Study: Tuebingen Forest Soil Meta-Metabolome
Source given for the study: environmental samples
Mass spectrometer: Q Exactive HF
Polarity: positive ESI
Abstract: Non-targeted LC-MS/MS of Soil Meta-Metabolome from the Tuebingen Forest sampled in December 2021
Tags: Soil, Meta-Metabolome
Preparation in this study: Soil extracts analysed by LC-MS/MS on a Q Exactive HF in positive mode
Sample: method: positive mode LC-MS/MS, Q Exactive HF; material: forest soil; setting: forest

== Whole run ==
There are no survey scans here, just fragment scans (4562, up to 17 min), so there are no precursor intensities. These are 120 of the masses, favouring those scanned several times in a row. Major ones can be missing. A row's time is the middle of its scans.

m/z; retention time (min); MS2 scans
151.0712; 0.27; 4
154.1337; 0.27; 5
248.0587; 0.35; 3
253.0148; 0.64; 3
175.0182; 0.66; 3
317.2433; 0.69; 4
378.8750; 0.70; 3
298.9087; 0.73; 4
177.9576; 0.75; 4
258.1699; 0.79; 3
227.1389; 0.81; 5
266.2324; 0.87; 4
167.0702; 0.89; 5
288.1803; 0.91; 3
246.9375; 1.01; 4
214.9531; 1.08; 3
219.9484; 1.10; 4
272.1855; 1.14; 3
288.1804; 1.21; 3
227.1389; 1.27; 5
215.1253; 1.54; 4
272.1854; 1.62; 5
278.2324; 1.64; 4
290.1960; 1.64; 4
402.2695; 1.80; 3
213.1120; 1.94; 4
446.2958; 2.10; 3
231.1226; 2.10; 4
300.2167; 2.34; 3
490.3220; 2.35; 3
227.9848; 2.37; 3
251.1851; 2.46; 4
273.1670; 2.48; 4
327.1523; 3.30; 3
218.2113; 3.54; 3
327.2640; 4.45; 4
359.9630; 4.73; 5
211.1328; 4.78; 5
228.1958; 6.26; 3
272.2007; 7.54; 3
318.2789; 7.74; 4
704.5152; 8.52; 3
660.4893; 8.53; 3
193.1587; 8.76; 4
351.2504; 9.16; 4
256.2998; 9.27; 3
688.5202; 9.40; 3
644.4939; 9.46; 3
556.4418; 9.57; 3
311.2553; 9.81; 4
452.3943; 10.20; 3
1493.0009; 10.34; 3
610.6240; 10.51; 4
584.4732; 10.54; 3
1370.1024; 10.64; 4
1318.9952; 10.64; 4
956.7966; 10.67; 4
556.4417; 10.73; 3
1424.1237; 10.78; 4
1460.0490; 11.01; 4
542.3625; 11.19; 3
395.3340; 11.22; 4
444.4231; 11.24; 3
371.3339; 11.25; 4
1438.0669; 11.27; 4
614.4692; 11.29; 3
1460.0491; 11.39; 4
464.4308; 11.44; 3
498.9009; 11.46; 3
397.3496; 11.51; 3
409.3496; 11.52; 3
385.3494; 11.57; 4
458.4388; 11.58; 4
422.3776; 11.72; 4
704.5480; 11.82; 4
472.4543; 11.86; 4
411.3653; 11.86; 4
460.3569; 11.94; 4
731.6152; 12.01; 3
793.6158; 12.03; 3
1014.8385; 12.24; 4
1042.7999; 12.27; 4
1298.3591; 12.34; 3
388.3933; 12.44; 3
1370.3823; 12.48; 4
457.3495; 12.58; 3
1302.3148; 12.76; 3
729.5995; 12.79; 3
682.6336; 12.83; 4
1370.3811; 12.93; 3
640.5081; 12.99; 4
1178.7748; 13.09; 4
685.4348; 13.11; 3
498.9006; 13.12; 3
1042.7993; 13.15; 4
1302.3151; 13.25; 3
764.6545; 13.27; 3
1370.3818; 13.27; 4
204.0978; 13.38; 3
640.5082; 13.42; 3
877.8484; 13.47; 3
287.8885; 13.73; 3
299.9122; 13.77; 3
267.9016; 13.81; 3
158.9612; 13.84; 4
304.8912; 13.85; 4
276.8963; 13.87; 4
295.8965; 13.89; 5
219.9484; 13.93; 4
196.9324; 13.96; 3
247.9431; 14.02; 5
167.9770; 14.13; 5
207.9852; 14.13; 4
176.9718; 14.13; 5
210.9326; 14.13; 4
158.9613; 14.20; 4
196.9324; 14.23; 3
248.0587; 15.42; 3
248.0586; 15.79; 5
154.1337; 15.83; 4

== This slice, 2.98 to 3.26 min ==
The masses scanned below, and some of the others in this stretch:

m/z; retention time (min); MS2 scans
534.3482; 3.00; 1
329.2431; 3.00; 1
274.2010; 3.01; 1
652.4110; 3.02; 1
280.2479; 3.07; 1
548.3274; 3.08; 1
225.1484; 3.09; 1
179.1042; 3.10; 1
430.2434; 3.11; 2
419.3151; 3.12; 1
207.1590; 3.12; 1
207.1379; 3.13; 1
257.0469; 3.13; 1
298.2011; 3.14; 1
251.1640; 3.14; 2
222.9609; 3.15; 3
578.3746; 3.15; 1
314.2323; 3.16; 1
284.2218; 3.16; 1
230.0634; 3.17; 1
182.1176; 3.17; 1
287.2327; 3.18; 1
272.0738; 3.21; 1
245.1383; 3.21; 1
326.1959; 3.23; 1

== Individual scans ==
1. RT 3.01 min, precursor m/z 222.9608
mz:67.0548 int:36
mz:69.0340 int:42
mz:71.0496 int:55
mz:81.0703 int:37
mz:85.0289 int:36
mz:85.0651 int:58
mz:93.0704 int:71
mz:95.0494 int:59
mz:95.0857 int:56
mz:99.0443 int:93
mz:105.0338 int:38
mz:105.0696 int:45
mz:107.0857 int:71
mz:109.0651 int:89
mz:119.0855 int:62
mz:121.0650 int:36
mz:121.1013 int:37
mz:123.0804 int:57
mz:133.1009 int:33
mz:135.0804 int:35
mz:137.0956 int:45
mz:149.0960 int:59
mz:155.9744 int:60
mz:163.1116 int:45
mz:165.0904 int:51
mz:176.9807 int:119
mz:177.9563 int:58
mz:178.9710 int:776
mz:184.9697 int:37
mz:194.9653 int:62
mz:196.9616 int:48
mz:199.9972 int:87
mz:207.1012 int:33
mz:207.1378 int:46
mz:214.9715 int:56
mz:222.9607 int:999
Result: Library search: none. No confident formula. Mass differences fit CO2 to 178.9710.

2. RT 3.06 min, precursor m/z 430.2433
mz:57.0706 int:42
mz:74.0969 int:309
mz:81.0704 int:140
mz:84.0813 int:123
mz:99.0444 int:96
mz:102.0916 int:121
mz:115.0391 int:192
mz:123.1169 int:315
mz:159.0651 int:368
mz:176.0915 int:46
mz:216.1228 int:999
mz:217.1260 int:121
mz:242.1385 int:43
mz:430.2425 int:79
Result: [M+H]+ of C21H35NO8; a weak lead is COC(=O)CCC(=O)OCCN1C(C)(C)CC(OC(=O)CCC(=O)OC)CC1(C)C or something close to it. Confidence 0.51.

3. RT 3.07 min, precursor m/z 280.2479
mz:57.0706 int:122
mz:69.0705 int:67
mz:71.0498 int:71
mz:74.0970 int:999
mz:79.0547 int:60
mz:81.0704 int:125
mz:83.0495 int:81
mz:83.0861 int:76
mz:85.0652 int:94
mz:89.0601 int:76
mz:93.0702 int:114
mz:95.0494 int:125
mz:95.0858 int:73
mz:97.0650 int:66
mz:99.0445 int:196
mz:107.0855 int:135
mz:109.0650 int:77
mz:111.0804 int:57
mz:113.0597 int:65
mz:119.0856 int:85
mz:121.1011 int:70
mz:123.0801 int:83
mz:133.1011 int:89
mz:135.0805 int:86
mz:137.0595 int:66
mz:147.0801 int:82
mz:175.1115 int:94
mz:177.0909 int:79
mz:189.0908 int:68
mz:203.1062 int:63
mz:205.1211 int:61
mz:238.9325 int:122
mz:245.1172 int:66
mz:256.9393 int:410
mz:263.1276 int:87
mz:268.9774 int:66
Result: Tentative composition C14H34NO4+. This spectrum alone may not be enough to confirm it. Confidence 0.72.

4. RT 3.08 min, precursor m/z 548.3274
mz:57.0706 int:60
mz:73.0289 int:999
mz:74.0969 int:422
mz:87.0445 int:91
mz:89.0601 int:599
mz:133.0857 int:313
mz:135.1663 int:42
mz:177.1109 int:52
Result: Tentative composition C23H50NO13+. Confidence 0.88. Class: Carboxylic acids and derivatives.

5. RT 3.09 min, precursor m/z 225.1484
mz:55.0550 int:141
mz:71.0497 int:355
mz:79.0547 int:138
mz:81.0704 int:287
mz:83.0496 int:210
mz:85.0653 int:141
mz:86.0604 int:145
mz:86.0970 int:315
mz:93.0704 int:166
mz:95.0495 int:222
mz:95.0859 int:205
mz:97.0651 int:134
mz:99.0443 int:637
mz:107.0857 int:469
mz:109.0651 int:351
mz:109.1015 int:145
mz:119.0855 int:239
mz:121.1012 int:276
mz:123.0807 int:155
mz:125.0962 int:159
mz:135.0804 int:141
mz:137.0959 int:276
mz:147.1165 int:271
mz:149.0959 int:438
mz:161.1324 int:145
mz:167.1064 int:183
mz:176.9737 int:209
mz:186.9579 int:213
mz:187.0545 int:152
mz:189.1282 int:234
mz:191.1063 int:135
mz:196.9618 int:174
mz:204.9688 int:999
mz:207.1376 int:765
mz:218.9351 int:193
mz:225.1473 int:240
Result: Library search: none. No confident formula. Mass differences fit H2O to 207.1376, 2 H2O to 189.1282, CH2O2 + H2O to 161.1324. Fragments with one fitting formula: 109.0651 C7H9O+, 107.0857 C8H11+, 99.0443 C5H7O2+, 86.0970 C5H12N+, 71.0497 C4H7O+.

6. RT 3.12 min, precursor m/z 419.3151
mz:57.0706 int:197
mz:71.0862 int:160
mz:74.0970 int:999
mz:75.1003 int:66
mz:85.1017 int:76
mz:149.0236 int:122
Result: Composition C26H43O4+; not identified further. Some main peaks are unassigned, so the spectrum may be mixed.

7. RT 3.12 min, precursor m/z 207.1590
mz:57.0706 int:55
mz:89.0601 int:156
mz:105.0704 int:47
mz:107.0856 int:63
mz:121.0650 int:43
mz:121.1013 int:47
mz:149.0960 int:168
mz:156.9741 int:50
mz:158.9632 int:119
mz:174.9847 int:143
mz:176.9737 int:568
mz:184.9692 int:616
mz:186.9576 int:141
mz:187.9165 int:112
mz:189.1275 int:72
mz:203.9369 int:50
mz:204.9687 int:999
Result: Tentative composition C10H23O4+. This scan alone may not settle the call. Some main peaks are unassigned, so the spectrum may be mixed.

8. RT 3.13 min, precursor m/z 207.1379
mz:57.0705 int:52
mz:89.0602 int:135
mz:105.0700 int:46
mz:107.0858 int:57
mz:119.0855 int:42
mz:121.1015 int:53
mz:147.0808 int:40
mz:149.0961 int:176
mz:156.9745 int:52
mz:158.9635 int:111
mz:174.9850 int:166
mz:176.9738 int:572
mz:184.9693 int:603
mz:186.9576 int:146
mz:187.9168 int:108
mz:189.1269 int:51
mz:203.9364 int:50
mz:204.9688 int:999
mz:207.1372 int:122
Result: Tentative composition C13H19O2+. Some main peaks are unassigned, so the spectrum may be mixed.

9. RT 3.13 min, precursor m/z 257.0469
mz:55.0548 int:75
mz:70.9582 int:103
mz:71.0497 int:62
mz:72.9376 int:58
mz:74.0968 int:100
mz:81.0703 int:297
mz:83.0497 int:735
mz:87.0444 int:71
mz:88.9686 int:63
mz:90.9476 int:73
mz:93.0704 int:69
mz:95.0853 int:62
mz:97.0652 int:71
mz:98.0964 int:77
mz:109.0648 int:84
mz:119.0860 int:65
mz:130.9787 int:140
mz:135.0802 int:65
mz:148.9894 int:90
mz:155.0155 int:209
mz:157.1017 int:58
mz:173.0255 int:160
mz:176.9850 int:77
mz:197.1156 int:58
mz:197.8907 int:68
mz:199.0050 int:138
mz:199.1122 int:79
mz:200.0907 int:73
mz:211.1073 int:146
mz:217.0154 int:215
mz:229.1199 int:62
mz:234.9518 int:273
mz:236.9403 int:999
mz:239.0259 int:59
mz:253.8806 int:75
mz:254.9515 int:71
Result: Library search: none. No confident formula. Fragments with one fitting formula: 109.0648 C7H9O+, 97.0652 C6H9O+, 83.0497 C5H7O+, 81.0703 C6H9+, 55.0548 C4H7+.

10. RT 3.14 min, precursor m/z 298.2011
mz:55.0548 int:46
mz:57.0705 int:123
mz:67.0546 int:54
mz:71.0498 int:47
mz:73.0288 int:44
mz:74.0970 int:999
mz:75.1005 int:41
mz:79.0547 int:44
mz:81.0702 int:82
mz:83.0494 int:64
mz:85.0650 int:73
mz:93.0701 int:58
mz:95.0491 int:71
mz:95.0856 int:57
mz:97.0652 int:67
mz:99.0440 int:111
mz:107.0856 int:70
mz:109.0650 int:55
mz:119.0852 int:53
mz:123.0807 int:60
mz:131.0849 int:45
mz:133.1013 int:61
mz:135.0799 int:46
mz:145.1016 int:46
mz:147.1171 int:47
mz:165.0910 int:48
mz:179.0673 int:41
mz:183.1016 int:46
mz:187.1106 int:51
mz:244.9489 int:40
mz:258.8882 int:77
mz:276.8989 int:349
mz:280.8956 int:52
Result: Composition C16H28NO4+; not identified further. Confidence 0.97.

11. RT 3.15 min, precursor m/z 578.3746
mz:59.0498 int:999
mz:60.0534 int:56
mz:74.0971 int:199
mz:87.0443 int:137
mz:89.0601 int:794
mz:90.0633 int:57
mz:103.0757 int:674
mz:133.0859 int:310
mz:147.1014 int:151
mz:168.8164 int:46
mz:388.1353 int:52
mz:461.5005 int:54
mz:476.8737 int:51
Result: [M+NH4]+ of C25H52O13, probably COCCOCCOCCOCCOCCOCCOCCOCCOCCOCCOCCOCCO. Confidence 0.71. Class: Organooxygen compounds.
Structure candidates for C25H52O13 [M+NH4]+, most likely first: COCCOCCOCCOCCOCCOCCOCCOCCOCCOCCOCCOCCO, p=71% | none of these, p=29%

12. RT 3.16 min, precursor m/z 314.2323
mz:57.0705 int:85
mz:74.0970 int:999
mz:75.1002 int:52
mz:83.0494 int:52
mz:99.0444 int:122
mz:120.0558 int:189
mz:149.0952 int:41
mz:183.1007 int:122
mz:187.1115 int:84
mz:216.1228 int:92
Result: Tentative composition C17H32NO4+. Confidence 0.65.

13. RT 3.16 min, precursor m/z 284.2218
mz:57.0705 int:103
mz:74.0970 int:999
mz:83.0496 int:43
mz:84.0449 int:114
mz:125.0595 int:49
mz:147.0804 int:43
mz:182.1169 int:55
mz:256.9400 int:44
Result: Ion C16H30NO3+, likely [M+H]+ of C16H29NO3; structure open. Confidence 0.81.

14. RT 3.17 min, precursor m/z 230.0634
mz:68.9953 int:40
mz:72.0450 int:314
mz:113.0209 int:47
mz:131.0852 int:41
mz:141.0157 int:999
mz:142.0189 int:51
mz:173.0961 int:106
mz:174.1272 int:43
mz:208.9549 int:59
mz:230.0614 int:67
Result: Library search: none. No confident formula. Fragments with one fitting formula: 72.0450 C3H6NO+.

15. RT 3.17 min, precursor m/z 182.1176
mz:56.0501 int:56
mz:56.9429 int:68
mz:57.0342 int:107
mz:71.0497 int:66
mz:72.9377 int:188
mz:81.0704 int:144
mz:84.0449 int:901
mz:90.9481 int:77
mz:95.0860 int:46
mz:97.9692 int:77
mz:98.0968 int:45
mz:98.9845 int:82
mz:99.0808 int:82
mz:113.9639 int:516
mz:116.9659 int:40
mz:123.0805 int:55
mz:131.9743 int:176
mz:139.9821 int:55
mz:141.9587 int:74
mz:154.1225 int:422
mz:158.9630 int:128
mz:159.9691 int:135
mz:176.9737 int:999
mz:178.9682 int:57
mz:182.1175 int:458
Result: Ion C10H16NO2+, likely [M+H]+ of C10H15NO2; structure open.

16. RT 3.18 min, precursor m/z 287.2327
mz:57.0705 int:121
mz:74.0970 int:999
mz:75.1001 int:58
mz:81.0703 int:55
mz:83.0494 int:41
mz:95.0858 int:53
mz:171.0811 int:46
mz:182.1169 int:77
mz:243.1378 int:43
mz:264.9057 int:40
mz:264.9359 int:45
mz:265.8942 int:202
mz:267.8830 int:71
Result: Tentative composition C15H31N2O3+. Another ion of the same compound would help confirm this. Confidence 0.80.

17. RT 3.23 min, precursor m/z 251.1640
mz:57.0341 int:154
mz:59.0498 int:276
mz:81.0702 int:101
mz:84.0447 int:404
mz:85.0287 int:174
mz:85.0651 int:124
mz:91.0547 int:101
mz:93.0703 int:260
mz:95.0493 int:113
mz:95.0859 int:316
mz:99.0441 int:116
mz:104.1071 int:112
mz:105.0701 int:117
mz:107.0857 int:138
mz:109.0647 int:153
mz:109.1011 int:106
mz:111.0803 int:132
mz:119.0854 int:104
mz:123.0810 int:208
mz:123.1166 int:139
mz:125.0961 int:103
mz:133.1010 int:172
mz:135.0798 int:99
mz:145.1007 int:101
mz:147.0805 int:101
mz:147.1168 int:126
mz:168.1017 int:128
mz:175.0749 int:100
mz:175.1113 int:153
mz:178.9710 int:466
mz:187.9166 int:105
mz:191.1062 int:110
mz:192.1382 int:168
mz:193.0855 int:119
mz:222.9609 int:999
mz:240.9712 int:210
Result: Tentative composition C15H23O3+. Confidence 0.86.

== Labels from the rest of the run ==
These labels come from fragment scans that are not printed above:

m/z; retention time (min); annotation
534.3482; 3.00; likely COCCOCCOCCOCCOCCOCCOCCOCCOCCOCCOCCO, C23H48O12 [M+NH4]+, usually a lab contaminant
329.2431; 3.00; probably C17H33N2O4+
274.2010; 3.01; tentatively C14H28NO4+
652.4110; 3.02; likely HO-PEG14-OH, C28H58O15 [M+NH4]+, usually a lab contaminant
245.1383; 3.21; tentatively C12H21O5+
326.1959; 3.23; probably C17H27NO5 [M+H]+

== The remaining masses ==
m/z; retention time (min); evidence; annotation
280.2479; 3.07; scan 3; tentatively C14H34NO4+
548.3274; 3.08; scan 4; tentatively C23H50NO13+
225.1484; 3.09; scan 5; unassigned
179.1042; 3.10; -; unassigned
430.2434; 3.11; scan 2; tentatively COC(=O)CCC(=O)OCCN1C(C)(C)CC(OC(=O)CCC(=O)OC)CC1(C)C or an isomer, C21H35NO8 [M+H]+, usually a lab contaminant
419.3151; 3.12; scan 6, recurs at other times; probably C26H43O4+ (the spectrum may be mixed) (perhaps background, or a peak's tail)
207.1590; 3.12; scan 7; tentatively C10H23O4+ (the spectrum may be mixed)
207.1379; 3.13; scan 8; tentatively C13H19O2+ (the spectrum may be mixed)
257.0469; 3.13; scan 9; unassigned
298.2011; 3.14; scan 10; C16H28NO4+
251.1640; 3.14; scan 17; tentatively C15H23O3+
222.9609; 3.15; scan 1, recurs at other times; unassigned (perhaps background, or a peak's tail)
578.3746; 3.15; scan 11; likely COCCOCCOCCOCCOCCOCCOCCOCCOCCOCCOCCOCCO, C25H52O13 [M+NH4]+, usually a lab contaminant
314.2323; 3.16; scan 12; tentatively C17H32NO4+
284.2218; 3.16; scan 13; probably C16H29NO3 [M+H]+
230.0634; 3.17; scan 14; unassigned
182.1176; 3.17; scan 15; probably C10H15NO2 [M+H]+
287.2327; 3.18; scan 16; tentatively C15H31N2O3+
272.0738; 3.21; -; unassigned